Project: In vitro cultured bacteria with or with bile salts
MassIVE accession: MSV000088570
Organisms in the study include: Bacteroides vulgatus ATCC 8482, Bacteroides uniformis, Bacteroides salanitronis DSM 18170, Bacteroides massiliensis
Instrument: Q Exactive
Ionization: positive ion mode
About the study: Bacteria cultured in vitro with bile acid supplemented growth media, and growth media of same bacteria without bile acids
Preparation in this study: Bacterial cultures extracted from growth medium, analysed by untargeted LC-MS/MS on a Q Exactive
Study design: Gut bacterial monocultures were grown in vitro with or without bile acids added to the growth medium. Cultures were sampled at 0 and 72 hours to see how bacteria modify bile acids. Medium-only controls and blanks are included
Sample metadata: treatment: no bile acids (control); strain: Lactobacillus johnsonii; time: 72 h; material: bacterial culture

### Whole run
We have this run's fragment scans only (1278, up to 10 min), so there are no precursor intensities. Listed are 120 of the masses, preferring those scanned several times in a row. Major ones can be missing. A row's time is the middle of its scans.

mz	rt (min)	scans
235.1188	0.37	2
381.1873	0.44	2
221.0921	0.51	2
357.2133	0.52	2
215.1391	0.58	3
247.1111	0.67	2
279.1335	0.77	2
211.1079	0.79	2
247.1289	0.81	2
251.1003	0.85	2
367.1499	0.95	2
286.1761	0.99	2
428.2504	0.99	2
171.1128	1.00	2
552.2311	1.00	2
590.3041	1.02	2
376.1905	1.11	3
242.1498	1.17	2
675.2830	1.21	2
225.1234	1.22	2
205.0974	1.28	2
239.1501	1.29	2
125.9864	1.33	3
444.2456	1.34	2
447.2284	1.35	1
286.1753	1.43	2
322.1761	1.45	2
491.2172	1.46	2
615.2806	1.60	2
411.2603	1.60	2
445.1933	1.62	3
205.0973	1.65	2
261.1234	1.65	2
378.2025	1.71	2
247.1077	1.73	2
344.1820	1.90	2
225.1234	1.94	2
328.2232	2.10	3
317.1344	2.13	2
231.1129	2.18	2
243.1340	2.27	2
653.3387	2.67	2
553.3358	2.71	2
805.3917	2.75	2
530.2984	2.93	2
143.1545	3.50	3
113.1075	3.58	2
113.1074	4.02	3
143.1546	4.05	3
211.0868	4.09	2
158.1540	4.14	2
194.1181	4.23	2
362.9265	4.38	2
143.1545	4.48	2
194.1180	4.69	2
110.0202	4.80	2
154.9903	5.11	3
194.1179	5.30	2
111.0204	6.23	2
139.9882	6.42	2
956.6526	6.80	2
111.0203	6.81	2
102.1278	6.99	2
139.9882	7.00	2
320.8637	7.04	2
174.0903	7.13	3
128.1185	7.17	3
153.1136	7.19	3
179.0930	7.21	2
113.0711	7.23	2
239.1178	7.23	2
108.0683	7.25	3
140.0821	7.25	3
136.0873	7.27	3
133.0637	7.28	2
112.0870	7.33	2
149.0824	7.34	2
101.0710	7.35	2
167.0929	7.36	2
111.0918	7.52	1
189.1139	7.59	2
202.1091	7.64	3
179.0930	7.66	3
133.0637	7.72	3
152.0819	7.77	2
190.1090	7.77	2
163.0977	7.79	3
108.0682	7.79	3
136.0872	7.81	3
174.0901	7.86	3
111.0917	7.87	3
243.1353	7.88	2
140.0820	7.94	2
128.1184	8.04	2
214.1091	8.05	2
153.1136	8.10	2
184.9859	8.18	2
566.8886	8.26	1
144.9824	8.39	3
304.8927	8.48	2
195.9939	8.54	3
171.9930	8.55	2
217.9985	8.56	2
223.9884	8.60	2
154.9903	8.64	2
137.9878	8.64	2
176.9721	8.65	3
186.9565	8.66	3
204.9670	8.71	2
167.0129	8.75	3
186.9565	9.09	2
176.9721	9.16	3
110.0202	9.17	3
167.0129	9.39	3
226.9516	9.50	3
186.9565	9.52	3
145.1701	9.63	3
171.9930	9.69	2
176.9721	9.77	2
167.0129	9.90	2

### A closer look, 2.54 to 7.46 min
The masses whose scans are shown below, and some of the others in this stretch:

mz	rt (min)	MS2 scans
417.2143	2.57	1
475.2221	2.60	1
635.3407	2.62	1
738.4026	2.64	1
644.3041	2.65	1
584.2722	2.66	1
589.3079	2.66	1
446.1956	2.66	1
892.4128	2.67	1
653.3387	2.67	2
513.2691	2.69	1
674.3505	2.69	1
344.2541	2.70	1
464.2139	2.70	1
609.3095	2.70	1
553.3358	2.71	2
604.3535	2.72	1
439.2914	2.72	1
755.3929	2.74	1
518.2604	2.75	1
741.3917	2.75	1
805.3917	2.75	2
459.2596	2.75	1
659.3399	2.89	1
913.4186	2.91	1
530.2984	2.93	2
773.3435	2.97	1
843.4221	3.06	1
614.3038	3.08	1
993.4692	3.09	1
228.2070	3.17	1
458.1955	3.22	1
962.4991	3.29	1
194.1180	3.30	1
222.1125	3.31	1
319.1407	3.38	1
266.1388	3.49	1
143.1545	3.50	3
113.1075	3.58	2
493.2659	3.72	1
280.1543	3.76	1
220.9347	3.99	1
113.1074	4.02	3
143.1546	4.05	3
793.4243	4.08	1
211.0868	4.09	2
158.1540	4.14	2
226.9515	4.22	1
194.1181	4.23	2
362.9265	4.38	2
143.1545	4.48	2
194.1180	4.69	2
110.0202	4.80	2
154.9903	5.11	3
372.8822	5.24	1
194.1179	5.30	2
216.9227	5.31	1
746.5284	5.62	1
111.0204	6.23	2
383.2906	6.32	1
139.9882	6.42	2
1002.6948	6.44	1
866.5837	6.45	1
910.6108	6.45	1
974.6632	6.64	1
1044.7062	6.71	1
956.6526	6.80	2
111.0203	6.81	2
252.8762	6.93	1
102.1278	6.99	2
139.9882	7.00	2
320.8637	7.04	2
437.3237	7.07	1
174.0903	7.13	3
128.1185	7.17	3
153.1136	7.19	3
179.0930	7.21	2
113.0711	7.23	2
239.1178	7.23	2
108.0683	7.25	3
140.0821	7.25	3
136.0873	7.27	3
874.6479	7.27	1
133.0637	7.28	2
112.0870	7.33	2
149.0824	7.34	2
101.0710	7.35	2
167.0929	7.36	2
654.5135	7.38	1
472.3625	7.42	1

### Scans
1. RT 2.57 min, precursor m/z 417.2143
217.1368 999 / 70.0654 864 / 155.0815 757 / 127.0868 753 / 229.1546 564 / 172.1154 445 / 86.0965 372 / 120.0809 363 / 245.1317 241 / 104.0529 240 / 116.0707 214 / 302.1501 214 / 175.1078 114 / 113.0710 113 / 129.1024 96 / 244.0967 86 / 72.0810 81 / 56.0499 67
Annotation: Likely formula C21H28N4O5 ([M+H]+, ion C21H29N4O5+).
Peaks:
- 56.0499 C3H6N+
- 70.0654 C4H8N+
- 72.0810 C4H10N+
- 86.0965 C5H12N+
- 113.0710 C5H9N2O+
- 116.0707 C5H10NO2+
- 120.0809 C8H10N+
- 127.0868 C6H11N2O+
- 129.1024 C6H13N2O+
- 155.0815 C7H11N2O2+
- 175.1078 C7H15N2O3+
- 229.1546 C11H21N2O3+
- 244.0967 C14H14NO3+
- 302.1501 C16H20N3O3+
Ranked candidates for C21H28N4O5 [M+H]+:
- NCC(=O)N1CCCC1C(=O)NC(Cc1ccccc1)C(=O)N1CCCC1C(=O)O (in silico) 0.19
- something else 0.81

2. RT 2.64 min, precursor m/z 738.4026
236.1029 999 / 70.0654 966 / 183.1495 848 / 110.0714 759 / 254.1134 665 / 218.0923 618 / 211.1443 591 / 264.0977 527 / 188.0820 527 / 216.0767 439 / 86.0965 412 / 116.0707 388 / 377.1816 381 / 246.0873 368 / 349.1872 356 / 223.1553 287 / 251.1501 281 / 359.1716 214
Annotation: Likely formula C34H55N7O11 ([M+H]+, ion C34H56N7O11+). This scan alone may not settle the call.
Peaks:
- 70.0654 C4H8N+
- 86.0965 C5H12N+
- 110.0714 C5H8N3+
- 116.0707 C5H10NO2+
- 183.1495 C10H19N2O+
- 188.0820 C10H10N3O+
- 211.1443 C11H19N2O2+
- 216.0767 C11H10N3O2+
- 218.0923 C11H12N3O2+
- 223.1553 C11H19N4O+
- 236.1029 C11H14N3O3+
- 246.0873 C12H12N3O3+
- 254.1134 C11H16N3O4+
- 264.0977 C12H14N3O4+

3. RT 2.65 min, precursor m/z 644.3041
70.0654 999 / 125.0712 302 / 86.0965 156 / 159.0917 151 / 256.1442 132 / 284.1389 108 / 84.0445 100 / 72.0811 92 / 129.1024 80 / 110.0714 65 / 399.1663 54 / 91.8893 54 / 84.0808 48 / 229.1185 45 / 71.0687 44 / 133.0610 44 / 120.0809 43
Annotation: Likely formula C30H41N7O9 ([M+H]+, ion C30H42N7O9+).
Peaks:
- 70.0654 C4H8N+
- 72.0811 C4H10N+
- 84.0445 C4H6NO+
- 84.0808 C5H10N+
- 86.0965 C5H12N+
- 110.0714 C5H8N3+
- 120.0809 C8H10N+
- 125.0712 C6H9N2O+
- 129.1024 C6H13N2O+
- 133.0610 C4H9N2O3+
- 159.0917 C10H11N2+
- 229.1185 C10H17N2O4+
- 256.1442 C15H18N3O+
- 284.1389 C16H18N3O2+
Ranked candidates for C30H41N7O9 [M+H]+:
- CC(C)C(NC(=O)C(CCC(N)=O)NC(=O)C(CC(=O)O)NC(=O)C(Cc1c[nH]c2ccccc12)NC(=O)C1CCCN1)C(=O)O (in silico) 0.19
- something else 0.81

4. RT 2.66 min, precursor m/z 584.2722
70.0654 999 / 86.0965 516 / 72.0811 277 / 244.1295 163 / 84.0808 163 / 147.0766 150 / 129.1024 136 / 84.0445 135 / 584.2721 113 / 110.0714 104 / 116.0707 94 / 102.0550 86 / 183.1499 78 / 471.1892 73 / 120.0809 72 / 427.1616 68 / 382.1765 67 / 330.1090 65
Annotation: Likely formula C24H43N5O8S ([M+Na]+, ion C24H43N5NaO8S+). Another ion of the same compound would help confirm this.
Peaks:
- 70.0654 C4H8N+
- 72.0811 C4H10N+
- 84.0445 C4H6NO+
- 84.0808 C5H10N+
- 86.0965 C5H12N+
- 102.0550 C4H8NO2+
- 110.0714 C5H8N3+
- 116.0707 C5H10NO2+
- 120.0809 C8H10N+
- 129.1024 C6H13N2O+
- 147.0766 C5H11N2O3+
- 183.1499 C10H19N2O+
- 244.1295 C10H18N3O4+
- 427.1616 C16H28N4NaO6S+
- 471.1892 C18H32N4NaO7S+
- 584.2721 precursor

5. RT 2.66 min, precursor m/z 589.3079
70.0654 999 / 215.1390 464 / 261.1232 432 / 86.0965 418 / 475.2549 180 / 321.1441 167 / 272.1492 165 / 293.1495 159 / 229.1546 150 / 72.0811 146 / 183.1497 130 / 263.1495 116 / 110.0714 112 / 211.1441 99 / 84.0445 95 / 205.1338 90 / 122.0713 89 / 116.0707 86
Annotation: Likely formula C29H41N5O8 ([M+H]+, ion C29H42N5O8+). The selected precursor is its M+1 isotope peak.

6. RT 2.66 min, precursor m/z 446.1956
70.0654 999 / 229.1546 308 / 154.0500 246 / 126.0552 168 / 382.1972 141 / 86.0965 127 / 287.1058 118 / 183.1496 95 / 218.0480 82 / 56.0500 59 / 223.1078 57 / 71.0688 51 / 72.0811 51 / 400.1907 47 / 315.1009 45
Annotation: Likely formula C19H31N3O7S ([M+H]+, ion C19H32N3O7S+).
Peaks:
- 56.0500 C3H6N+
- 70.0654 C4H8N+
- 72.0811 C4H10N+
- 86.0965 C5H12N+
- 126.0552 C6H8NO2+
- 154.0500 C7H8NO3+
- 183.1496 C10H19N2O+
- 218.0480 C8H12NO4S+
- 223.1078 C11H15N2O3+
- 229.1546 C11H21N2O3+
- 287.1058 C12H19N2O4S+
- 315.1009 C13H19N2O5S+
- 382.1972 C18H28N3O6+ (CH4OS lost)
- 400.1907 C18H30N3O5S+ (CH2O2 lost)

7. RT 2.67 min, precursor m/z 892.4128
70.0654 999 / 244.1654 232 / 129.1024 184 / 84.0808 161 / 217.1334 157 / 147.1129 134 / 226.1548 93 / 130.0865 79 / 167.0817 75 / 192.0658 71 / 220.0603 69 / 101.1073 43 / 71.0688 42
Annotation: Fragments with one fitting formula: 167.0817 C8H11N2O2+, 147.1129 C6H15N2O2+, 130.0865 C6H12NO2+, 129.1024 C6H13N2O+, 84.0808 C5H10N+, 70.0654 C4H8N+. Formula: undetermined. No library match.

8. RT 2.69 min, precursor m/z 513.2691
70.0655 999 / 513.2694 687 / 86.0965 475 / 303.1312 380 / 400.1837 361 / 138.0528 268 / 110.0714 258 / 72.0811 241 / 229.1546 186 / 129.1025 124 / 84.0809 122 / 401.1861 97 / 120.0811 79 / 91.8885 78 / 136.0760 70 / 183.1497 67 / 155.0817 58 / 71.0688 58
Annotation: Likely formula C25H38N4O6 ([M+Na]+, ion C25H38N4NaO6+).
Peaks:
- 70.0655 C4H8N+
- 72.0811 C4H10N+
- 84.0809 C5H10N+
- 86.0965 C5H12N+
- 110.0714 C5H8N3+
- 120.0811 C8H10N+
- 129.1025 C6H13N2O+
- 136.0760 C8H10NO+
- 138.0528 C5H9NNaO2+
- 155.0817 C7H11N2O2+
- 183.1497 C10H19N2O+
- 229.1546 C11H21N2O3+
- 400.1837 C19H27N3NaO5+
- 513.2694 precursor
Ranked candidates for C25H38N4O6 [M+Na]+:
- tyrosyl-l-valyl-l-prolyl-l-leucine, CC(C)CC(NC(=O)C1CCCN1C(=O)C(NC(=O)C(N)Cc1ccc(O)cc1)C(C)C)C(=O)O 0.12
- CCC(C)C(NC(=O)C1CCCN1C(=O)C(NC(=O)C(N)Cc1ccc(O)cc1)C(C)C)C(=O)O (in silico) 0.04
- something else 0.84

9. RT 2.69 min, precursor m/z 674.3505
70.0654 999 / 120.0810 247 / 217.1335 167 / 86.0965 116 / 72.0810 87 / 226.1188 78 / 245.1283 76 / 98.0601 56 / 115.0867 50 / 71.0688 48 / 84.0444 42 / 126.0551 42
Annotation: [M+H]+ of C32H47N7O9; a weak lead is CC(C)C(NC(=O)C(CO)NC(=O)C(CCC(N)=O)NC(=O)C1CCCN1C(=O)C1CCCN1C(=O)C(N)Cc1ccccc1)C(=O)O or something close to it. Class: Polypeptides.
Peaks:
- 70.0654 C4H8N+
- 72.0810 C4H10N+
- 84.0444 C4H6NO+
- 86.0965 C5H12N+
- 98.0601 C5H8NO+
- 115.0867 C5H11N2O+
- 120.0810 C8H10N+
- 126.0551 C6H8NO2+
- 217.1335 C13H17N2O+
- 226.1188 C10H16N3O3+
- 245.1283 C14H17N2O2+

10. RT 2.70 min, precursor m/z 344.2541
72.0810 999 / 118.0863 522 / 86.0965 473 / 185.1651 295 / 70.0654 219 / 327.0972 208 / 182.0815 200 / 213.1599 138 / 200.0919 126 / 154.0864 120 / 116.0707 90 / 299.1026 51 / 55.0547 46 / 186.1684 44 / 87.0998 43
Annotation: [M+H]+ of C17H33N3O4; a weak lead is Val-Ile-Leu, CCC(C)C(NC(=O)C(N)C(C)C)C(=O)NC(CC(C)C)C(=O)O or something close to it.
Peaks:
- 55.0547 C4H7+
- 70.0654 C4H8N+
- 72.0810 C4H10N+
- 86.0965 C5H12N+
- 116.0707 C5H10NO2+
- 118.0863 C5H12NO2+
- 154.0864 C8H12NO2+
- 182.0815 C9H12NO3+
- 185.1651 C10H21N2O+
- 200.0919 C9H14NO4+
- 213.1599 C11H21N2O2+

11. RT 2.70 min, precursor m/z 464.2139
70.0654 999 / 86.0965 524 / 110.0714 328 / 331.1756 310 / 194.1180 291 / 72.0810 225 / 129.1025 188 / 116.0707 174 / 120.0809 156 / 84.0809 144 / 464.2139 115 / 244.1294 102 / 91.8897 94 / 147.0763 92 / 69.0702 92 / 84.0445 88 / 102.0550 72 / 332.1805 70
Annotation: Candidate ion formulas, none certain: C21H30N5O7+ 0.74. Top candidate: [M+H]+ of C21H29N5O7. Assuming C21H30N5O7+: fragments: 331.1756 C16H27O7+, 244.1294 C10H18N3O4+, 194.1180 C11H16NO2+, 147.0763 C5H11N2O3+, 129.1025 C6H13N2O+, 120.0809 C8H10N+, 116.0707 C5H10NO2+, 110.0714 C5H8N3+, 102.0550 C4H8NO2+, 86.0965 C5H12N+, 84.0809 C5H10N+, 84.0445 C4H6NO+, 72.0810 C4H10N+, 70.0654 C4H8N+, 69.0702 C5H9+. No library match.

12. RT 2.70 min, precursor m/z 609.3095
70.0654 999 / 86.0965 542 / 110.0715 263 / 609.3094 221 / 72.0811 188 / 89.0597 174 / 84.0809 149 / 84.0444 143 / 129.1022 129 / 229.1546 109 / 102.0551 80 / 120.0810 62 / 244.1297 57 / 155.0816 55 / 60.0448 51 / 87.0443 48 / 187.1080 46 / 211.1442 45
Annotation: Fragments with one fitting formula: 155.0816 C7H11N2O2+, 129.1022 C6H13N2O+, 120.0810 C8H10N+, 110.0715 C5H8N3+, 102.0551 C4H8NO2+, 89.0597 C4H9O2+, 86.0965 C5H12N+, 84.0809 C5H10N+, 84.0444 C4H6NO+, 72.0811 C4H10N+, 70.0654 C4H8N+, 60.0448 C2H6NO+. Candidate ion formulas, none certain: C24H45N6O12+ 0.16. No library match.

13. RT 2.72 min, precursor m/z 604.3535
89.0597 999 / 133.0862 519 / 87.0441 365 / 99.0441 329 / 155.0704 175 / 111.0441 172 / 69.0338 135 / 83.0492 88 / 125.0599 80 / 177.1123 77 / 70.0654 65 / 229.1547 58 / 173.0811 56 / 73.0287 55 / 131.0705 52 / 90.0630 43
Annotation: Likely formula C26H50O14 ([M+NH4]+, ion C26H54NO14+).
Peaks:
- 69.0338 C4H5O+
- 73.0287 C3H5O2+
- 83.0492 C5H7O+
- 87.0441 C4H7O2+
- 89.0597 C4H9O2+
- 99.0441 C5H7O2+
- 111.0441 C6H7O2+
- 125.0599 C7H9O2+
- 131.0705 C6H11O3+
- 133.0862 C6H13O3+
- 155.0704 C8H11O3+
- 173.0811 C8H13O4+
- 177.1123 C8H17O4+

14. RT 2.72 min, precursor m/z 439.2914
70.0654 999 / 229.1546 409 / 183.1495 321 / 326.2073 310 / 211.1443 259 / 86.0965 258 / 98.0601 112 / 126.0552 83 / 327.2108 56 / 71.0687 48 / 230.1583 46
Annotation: Likely formula C22H38N4O5 ([M+H]+, ion C22H39N4O5+). Class: Polypeptides.
Peaks:
- 70.0654 C4H8N+
- 86.0965 C5H12N+
- 98.0601 C5H8NO+
- 126.0552 C6H8NO2+
- 183.1495 C10H19N2O+
- 211.1443 C11H19N2O2+
- 229.1546 C11H21N2O3+
- 326.2073 C16H28N3O4+
Ranked candidates for C22H38N4O5 [M+H]+:
- CC(C)CC(N)C(=O)N1CCCC1C(=O)N1CCCC1C(=O)NC(CC(C)C)C(=O)O 0.04
- CCC(C)C(NC(=O)C1CCCN1C(=O)C1CCCN1C(=O)C(N)CC(C)C)C(=O)O (in silico) 0.04
- CCC(C)C(N)C(=O)N1CCCC1C(=O)N1CCCC1C(=O)NC(C(=O)O)C(C)CC (in silico) 0.03
- CCC(C)C(N)C(=O)N1CCCC1C(=O)N1CCCC1C(=O)NC(CC(C)C)C(=O)O (in silico) 0.03
- something else 0.86

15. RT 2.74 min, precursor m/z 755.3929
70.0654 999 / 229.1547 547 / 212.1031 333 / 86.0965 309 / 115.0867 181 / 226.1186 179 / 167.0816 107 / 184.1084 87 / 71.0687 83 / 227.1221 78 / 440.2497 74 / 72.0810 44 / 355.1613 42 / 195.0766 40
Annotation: Likely formula C33H54N8O12 ([M+H]+, ion C33H55N8O12+). Class: Peptidomimetics.
Peaks:
- 70.0654 C4H8N+
- 72.0810 C4H10N+
- 86.0965 C5H12N+
- 115.0867 C5H11N2O+
- 167.0816 C8H11N2O2+
- 184.1084 C8H14N3O2+
- 195.0766 C9H11N2O3+
- 212.1031 C9H14N3O3+
- 226.1186 C10H16N3O3+
- 229.1547 C11H21N2O3+
Ranked candidates for C33H54N8O12 [M+H]+:
- CCC(C)C(NC(=O)C1CCCN1C(=O)C(CC(N)=O)NC(=O)C1CCCN1C(=O)C(NC(=O)C(CC(=O)O)NC(=O)C(N)CO)C(C)CC)C(=O)O (in silico) 0.10
- something else 0.90

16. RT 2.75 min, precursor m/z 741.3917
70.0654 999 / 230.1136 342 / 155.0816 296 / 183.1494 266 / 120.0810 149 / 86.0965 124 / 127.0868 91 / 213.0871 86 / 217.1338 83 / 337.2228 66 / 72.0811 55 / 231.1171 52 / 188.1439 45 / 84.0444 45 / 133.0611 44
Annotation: The ion is C36H53N8O9+.
Peaks:
- 70.0654 C4H8N+
- 72.0811 C4H10N+
- 84.0444 C4H6NO+
- 86.0965 C5H12N+
- 120.0810 C8H10N+
- 127.0868 C6H11N2O+
- 133.0611 C4H9N2O3+
- 155.0816 C7H11N2O2+
- 183.1494 C10H19N2O+
- 188.1439 C13H18N+
- 213.0871 C9H13N2O4+
- 217.1338 C13H17N2O+
- 230.1136 C9H16N3O4+

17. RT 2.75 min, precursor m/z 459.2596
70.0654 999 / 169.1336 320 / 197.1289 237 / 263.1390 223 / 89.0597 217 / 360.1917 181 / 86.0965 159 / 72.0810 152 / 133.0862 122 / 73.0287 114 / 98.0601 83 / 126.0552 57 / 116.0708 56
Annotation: Likely formula C24H34N4O5 ([M+H]+, ion C24H35N4O5+). Class: Polypeptides.
Peaks:
- 70.0654 C4H8N+
- 72.0810 C4H10N+
- 73.0287 C3H5O2+
- 86.0965 C5H12N+
- 98.0601 C5H8NO+
- 116.0708 C5H10NO2+
- 126.0552 C6H8NO2+
- 169.1336 C9H17N2O+
- 197.1289 C10H17N2O2+
- 263.1390 C14H19N2O3+
- 360.1917 C19H26N3O4+ (C5H9NO lost)
Ranked candidates for C24H34N4O5 [M+H]+:
- CC(C)C(N)C(=O)N1CCCC1C(=O)N1CCCC1C(=O)NC(Cc1ccccc1)C(=O)O (in silico) 0.22
- something else 0.78

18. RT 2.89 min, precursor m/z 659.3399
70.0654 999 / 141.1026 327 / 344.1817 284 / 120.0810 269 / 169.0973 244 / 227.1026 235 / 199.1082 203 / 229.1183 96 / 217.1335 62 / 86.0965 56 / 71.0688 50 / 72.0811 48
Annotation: The ion is C32H47N6O9+. Class: Carboxylic acids and derivatives.
Peaks:
- 70.0654 C4H8N+
- 72.0811 C4H10N+
- 86.0965 C5H12N+
- 120.0810 C8H10N+
- 141.1026 C7H13N2O+
- 169.0973 C8H13N2O2+
- 199.1082 C9H15N2O3+
- 217.1335 C13H17N2O+
- 227.1026 C10H15N2O4+
- 229.1183 C10H17N2O4+
- 344.1817 C15H26N3O6+

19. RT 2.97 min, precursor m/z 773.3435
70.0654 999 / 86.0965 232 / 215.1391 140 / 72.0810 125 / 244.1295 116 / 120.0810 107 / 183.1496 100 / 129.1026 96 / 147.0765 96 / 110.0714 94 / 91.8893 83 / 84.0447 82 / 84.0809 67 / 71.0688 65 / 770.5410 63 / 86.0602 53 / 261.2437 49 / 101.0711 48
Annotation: Fragments with one fitting formula: 147.0765 C5H11N2O3+, 129.1026 C6H13N2O+, 120.0810 C8H10N+, 110.0714 C5H8N3+, 86.0965 C5H12N+, 86.0602 C4H8NO+, 84.0809 C5H10N+, 84.0447 C4H6NO+, 72.0810 C4H10N+, 70.0654 C4H8N+. Formula: undetermined. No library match.

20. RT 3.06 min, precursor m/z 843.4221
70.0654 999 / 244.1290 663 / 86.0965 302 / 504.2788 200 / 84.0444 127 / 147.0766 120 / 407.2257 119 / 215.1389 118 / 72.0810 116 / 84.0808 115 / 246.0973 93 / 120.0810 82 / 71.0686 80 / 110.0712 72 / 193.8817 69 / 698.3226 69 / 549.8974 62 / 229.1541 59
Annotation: Likely formula C38H60N8O12 ([M+Na]+, ion C38H60N8NaO12+). Another ion of the same compound would help confirm this.
Peaks:
- 70.0654 C4H8N+
- 72.0810 C4H10N+
- 84.0444 C4H6NO+
- 84.0808 C5H10N+
- 86.0965 C5H12N+
- 110.0712 C5H8N3+
- 120.0810 C8H10N+
- 147.0766 C5H11N2O3+
- 215.1389 C10H19N2O3+
- 229.1541 C11H21N2O3+

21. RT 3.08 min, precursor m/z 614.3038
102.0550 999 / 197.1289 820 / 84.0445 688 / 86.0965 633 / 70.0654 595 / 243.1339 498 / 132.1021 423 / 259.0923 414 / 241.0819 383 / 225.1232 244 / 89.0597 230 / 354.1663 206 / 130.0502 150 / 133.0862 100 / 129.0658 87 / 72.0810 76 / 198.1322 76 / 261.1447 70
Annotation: Likely formula C27H43N5O11 ([M+H]+, ion C27H44N5O11+). Class: Polypeptides.
Peaks:
- 70.0654 C4H8N+
- 72.0810 C4H10N+
- 84.0445 C4H6NO+
- 86.0965 C5H12N+
- 89.0597 C4H9O2+
- 102.0550 C4H8NO2+
- 129.0658 C5H9N2O2+
- 130.0502 C5H8NO3+
- 132.1021 C6H14NO2+
- 133.0862 C6H13O3+
- 197.1289 C10H17N2O2+
- 225.1232 C11H17N2O3+
- 241.0819 C10H13N2O5+
- 243.1339 C11H19N2O4+
- 259.0923 C10H15N2O6+
- 261.1447 C11H21N2O5+
- 354.1663 C16H24N3O6+
Ranked candidates for C27H43N5O11 [M+H]+:
- CC(C)CC(NC(=O)C(CCC(=O)O)NC(=O)C(CCC(=O)O)NC(=O)C(CC(C)C)NC(=O)C1CCC(=O)N1)C(=O)O (in silico) 0.11
- CCC(C)C(NC(=O)C(CCC(=O)O)NC(=O)C(CCC(=O)O)NC(=O)C(NC(=O)C1CCC(=O)N1)C(C)CC)C(=O)O (in silico) 0.05
- something else 0.84

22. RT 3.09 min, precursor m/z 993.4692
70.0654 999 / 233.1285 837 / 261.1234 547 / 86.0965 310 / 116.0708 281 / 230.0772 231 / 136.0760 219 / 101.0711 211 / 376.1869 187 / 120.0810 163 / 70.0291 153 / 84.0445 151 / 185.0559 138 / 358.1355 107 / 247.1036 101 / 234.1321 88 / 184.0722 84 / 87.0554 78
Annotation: The ion is C47H65N10O14+.
Peaks:
- 70.0291 C3H4NO+
- 70.0654 C4H8N+
- 84.0445 C4H6NO+
- 86.0965 C5H12N+
- 87.0554 C3H7N2O+
- 101.0711 C4H9N2O+
- 116.0708 C5H10NO2+
- 120.0810 C8H10N+
- 136.0760 C8H10NO+
- 185.0559 C7H9N2O4+
- 230.0772 C8H12N3O5+
- 233.1285 C13H17N2O2+
- 247.1036 C8H15N4O5+
- 261.1234 C14H17N2O3+
- 376.1869 C19H26N3O5+

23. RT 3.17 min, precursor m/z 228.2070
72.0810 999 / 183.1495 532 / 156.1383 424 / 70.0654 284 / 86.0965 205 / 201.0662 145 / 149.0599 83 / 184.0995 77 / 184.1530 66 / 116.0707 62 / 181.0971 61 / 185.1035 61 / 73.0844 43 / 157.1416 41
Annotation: The ion is C12H26N3O+.
Peaks:
- 70.0654 C4H8N+
- 72.0810 C4H10N+
- 86.0965 C5H12N+
- 156.1383 C9H18NO+ (C3H8N2 lost)
- 183.1495 C10H19N2O+ (C2H7N lost)

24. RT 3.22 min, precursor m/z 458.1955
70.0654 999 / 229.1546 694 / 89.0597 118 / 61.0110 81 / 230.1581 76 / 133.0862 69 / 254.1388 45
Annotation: Likely formula C20H31N3O7S ([M+H]+, ion C20H32N3O7S+). Class: Carboxylic acids and derivatives.
Peaks:
- 61.0110 C2H5S+
- 70.0654 C4H8N+
- 89.0597 C4H9O2+
- 133.0862 C6H13O3+
- 229.1546 C11H21N2O3+
- 254.1388 C13H20NO4+

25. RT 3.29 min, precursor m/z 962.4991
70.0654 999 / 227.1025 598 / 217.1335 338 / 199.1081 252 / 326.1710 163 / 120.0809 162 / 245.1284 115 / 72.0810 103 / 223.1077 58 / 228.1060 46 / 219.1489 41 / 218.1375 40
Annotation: The ion is C48H68N9O12+.
Peaks:
- 70.0654 C4H8N+
- 72.0810 C4H10N+
- 120.0809 C8H10N+
- 199.1081 C9H15N2O3+
- 217.1335 C13H17N2O+
- 219.1489 C13H19N2O+
- 223.1077 C11H15N2O3+
- 227.1025 C10H15N2O4+
- 245.1284 C14H17N2O2+
- 326.1710 C15H24N3O5+

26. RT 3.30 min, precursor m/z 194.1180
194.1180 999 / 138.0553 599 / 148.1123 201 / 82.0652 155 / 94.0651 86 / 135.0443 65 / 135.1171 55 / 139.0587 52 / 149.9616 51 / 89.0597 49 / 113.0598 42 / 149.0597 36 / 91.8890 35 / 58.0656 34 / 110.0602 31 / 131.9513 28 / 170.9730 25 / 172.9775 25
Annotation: The ion is C11H16NO2+. Possibly formed in the source.
Peaks:
- 58.0656 C3H8N+
- 82.0652 C5H8N+
- 94.0651 C6H8N+
- 110.0602 C6H8NO+ (C5H8O lost)
- 113.0598 C6H9O2+ (C5H7N lost)
- 135.0443 C8H7O2+ (C3H9N lost)
- 135.1171 C10H15+ (CHNO2 lost)
- 138.0553 C7H8NO2+ (C4H8 lost)
- 148.1123 C10H14N+ (CH2O2 lost)
- 149.0597 C9H9O2+ (C2H7N lost)
- 194.1180 precursor

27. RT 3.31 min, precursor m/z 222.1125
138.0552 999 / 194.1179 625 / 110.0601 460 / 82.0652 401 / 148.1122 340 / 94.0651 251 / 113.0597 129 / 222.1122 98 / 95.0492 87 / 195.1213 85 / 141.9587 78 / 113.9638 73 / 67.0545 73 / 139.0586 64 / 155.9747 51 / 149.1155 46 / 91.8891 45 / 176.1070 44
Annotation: Likely formula C12H15NO3 ([M+H]+, ion C12H16NO3+).
Peaks:
- 67.0545 C5H7+
- 82.0652 C5H8N+
- 94.0651 C6H8N+
- 95.0492 C6H7O+
- 110.0601 C6H8NO+
- 113.0597 C6H9O2+
- 138.0552 C7H8NO2+ (C5H8O lost)
- 148.1122 C10H14N+ (C2H2O3 lost)
- 176.1070 C11H14NO+ (CH2O2 lost)
- 194.1179 C11H16NO2+ (CO lost)
- 222.1122 precursor
Ranked candidates for C12H15NO3 [M+H]+:
- CCC(C)C1C(=O)OCc2ccc(C=O)n21 0.42
- Cc1ccc(C=O)n1C1C(=O)OC(C)C1C (in silico) 0.03
- something else 0.55

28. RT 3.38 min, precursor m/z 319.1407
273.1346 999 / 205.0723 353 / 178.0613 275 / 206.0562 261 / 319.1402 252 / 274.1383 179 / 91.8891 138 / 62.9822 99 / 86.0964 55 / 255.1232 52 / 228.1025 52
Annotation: Likely formula C15H18N4O4 ([M+H]+, ion C15H19N4O4+). Class: Carboxylic acids and derivatives.
Peaks:
- 86.0964 C5H12N+
- 178.0613 C8H8N3O2+
- 205.0723 C9H9N4O2+
- 206.0562 C9H8N3O3+
- 228.1025 C14H14NO2+ (CH5N3O2 lost)
- 273.1346 C14H17N4O2+ (CH2O2 lost)
- 319.1402 precursor
Ranked candidates for C15H18N4O4 [M+H]+:
- CCC(C)C(NC(=O)c1ccc2nc(C)[nH]c(=O)c2n1)C(=O)O (in silico) 0.15
- something else 0.85

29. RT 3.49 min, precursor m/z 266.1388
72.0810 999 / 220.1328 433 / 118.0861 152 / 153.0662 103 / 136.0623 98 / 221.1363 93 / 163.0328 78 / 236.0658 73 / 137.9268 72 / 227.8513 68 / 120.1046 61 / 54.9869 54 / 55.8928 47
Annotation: Best ion formula, uncertain: C14H20NO4+. Another ion of the same compound would help confirm this.
Peaks:
- 72.0810 C4H10N+
- 118.0861 C5H12NO2+
- 220.1328 C13H18NO2+ (CH2O2 lost)

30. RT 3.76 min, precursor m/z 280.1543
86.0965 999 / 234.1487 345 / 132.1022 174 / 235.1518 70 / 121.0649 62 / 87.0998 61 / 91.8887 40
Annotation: The ion is C15H22NO4+. Class: Carboxylic acids and derivatives.
Peaks:
- 86.0965 C5H12N+
- 121.0649 C8H9O+
- 132.1022 C6H14NO2+
- 234.1487 C14H20NO2+ (CH2O2 lost)

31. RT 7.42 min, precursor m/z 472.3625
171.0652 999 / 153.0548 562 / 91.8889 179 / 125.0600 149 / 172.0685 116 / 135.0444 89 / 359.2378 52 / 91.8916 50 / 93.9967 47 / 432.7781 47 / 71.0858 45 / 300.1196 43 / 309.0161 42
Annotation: Likely formula C26H46O6 ([M+NH4]+, ion C26H50NO6+).
Peaks:
- 71.0858 C5H11+
- 125.0600 C7H9O2+
- 135.0444 C8H7O2+
- 153.0548 C8H9O3+
- 171.0652 C8H11O4+

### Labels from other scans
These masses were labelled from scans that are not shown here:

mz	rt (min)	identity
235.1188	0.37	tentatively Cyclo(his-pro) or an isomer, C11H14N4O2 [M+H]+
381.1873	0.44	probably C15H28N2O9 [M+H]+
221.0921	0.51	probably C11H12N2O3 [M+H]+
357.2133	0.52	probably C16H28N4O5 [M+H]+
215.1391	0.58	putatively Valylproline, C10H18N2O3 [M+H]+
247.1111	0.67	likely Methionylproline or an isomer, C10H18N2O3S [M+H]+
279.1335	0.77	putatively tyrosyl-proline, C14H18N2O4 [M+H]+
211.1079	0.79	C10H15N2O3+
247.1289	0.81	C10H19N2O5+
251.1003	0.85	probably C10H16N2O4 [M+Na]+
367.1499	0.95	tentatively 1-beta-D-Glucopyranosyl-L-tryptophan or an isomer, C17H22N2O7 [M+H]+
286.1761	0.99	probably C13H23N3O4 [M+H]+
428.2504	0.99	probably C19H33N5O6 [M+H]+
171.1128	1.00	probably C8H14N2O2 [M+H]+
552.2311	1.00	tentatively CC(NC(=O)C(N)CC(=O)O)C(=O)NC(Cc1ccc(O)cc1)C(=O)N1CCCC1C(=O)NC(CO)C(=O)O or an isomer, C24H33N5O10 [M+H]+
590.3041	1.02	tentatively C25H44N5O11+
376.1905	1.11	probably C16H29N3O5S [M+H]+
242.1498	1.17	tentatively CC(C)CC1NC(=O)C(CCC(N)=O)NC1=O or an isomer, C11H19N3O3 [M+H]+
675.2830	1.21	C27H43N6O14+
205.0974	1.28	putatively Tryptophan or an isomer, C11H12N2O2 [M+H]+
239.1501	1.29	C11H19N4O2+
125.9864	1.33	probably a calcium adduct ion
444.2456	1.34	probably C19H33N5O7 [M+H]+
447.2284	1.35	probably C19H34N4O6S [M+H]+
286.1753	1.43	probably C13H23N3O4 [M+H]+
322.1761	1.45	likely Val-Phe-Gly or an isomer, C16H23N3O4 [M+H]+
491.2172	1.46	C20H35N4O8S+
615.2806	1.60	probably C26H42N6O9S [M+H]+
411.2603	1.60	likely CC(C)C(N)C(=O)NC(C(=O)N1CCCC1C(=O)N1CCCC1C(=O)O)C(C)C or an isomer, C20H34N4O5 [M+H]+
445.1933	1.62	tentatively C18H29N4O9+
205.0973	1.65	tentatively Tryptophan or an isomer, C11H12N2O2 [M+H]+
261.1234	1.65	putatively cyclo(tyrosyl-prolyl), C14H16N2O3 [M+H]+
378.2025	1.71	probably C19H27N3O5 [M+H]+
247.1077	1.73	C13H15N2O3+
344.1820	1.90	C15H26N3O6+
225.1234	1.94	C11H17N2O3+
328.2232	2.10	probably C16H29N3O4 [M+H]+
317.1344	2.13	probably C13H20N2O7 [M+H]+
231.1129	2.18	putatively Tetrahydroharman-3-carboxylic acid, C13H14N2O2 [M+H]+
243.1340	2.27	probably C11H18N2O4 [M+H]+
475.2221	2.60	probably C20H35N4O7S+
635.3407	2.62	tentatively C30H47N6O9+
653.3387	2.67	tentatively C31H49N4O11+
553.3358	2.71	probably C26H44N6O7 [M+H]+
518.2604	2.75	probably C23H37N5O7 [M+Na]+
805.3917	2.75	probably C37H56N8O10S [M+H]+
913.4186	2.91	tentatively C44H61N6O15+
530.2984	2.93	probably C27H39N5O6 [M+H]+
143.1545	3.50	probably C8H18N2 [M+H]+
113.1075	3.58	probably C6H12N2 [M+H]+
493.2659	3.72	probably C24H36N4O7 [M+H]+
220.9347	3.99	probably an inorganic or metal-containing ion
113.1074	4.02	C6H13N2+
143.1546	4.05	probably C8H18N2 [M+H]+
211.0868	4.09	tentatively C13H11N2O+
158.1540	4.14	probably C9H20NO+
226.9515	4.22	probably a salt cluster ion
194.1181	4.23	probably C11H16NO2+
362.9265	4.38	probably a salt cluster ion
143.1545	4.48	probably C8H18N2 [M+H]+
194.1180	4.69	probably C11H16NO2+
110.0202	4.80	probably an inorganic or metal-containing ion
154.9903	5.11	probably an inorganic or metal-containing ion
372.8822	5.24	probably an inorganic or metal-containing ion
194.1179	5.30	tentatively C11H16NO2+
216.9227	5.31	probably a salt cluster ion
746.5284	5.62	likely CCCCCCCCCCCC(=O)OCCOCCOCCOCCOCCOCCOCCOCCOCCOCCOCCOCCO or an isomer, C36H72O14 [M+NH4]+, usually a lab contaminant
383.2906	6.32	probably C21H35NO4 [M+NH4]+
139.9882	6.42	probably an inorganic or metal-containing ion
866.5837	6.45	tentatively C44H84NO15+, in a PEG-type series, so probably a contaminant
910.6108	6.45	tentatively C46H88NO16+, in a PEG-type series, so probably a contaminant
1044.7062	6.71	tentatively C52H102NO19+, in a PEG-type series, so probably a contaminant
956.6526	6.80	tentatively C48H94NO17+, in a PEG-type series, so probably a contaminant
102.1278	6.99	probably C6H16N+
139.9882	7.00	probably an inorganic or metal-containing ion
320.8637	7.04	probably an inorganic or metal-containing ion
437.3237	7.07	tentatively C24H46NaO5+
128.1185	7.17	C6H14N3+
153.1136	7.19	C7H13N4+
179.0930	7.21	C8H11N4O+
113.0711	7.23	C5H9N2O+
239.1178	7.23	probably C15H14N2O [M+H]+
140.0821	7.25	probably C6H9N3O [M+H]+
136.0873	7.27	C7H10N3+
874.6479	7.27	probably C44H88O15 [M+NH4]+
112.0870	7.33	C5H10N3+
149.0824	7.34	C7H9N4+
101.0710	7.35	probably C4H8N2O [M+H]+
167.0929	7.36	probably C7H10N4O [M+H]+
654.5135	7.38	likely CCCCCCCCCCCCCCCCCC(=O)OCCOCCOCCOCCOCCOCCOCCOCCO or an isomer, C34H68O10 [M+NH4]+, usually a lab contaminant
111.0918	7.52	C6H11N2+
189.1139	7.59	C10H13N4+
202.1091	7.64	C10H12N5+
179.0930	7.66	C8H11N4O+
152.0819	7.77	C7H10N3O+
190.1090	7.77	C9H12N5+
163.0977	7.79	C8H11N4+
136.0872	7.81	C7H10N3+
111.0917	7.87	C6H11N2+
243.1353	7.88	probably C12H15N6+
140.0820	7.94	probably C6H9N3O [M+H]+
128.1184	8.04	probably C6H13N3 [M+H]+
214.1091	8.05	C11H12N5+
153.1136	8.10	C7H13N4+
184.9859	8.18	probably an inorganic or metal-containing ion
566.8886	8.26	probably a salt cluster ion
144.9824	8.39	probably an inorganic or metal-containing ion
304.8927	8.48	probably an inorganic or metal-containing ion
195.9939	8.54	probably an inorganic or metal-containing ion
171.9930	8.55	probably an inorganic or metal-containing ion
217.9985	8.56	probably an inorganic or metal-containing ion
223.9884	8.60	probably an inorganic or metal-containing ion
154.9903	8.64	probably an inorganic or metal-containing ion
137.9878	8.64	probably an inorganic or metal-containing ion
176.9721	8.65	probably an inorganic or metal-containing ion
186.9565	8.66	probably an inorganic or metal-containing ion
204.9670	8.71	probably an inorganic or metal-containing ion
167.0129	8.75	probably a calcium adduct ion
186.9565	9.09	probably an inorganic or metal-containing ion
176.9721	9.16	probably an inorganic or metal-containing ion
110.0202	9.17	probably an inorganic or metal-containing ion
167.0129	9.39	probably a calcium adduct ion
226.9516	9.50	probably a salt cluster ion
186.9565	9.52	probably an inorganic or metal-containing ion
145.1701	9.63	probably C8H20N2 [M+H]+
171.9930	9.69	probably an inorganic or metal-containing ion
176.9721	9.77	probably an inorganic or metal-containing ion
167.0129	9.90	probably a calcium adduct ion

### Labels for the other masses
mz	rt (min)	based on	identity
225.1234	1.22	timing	probably [M+H-NH3]+ of the molecule that gives 242.1498 (tentatively CC(C)CC1NC(=O)C(CCC(N)=O)NC1=O or an isomer)
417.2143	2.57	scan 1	probably C21H28N4O5 [M+H]+
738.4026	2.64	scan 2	probably C34H55N7O11 [M+H]+
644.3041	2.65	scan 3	probably C30H41N7O9 [M+H]+
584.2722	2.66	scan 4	probably C24H43N5O8S [M+Na]+
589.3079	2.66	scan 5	perhaps an isotope peak of C29H42N5O8+
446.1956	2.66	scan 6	probably C19H31N3O7S [M+H]+
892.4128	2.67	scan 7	no label
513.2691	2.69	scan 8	probably C25H38N4O6 [M+Na]+
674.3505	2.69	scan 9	tentatively CC(C)C(NC(=O)C(CO)NC(=O)C(CCC(N)=O)NC(=O)C1CCCN1C(=O)C1CCCN1C(=O)C(N)Cc1ccccc1)C(=O)O or an isomer, C32H47N7O9 [M+H]+
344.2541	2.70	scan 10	tentatively Val-Ile-Leu or an isomer, C17H33N3O4 [M+H]+
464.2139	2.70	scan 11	no label
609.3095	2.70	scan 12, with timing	probably [M+Na]+ of the molecule that gives 604.3535 (C26H50O14), in a PEG-type series, so probably a contaminant
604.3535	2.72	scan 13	probably C26H50O14 [M+NH4]+, in a PEG-type series, so probably a contaminant
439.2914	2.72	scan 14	probably C22H38N4O5 [M+H]+
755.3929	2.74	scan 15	probably C33H54N8O12 [M+H]+
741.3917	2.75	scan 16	C36H53N8O9+
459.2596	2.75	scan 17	probably C24H34N4O5 [M+H]+
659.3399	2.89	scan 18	C32H47N6O9+
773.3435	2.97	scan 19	no label
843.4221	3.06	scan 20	probably C38H60N8O12 [M+Na]+
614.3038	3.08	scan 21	probably C27H43N5O11 [M+H]+
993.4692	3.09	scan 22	C47H65N10O14+
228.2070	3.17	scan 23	C12H26N3O+
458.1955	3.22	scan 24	probably C20H31N3O7S [M+H]+
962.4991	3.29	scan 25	C48H68N9O12+
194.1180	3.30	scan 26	C11H16NO2+
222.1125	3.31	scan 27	probably C12H15NO3 [M+H]+
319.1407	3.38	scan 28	probably C15H18N4O4 [M+H]+
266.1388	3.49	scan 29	tentatively C14H20NO4+
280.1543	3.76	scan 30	C15H22NO4+
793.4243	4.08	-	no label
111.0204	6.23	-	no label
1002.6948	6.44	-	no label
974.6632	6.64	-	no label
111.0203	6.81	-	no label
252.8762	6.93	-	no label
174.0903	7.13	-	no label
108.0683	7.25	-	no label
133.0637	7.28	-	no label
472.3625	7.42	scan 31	probably C26H46O6 [M+NH4]+
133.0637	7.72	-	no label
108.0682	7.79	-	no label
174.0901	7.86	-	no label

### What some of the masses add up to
- At 1.17 min, 2 masses probably come from one molecule, tentatively CC(C)CC1NC(=O)C(CCC(N)=O)NC1=O or an isomer (C11H19N3O3): 242.1498 [M+H]+ and 225.1234 [M+H-NH3]+.
- At 2.72 min, 2 masses probably come from one molecule, C26H50O14, in a PEG-type series, so probably a contaminant: 604.3535 [M+NH4]+ and 609.3095 [M+Na]+.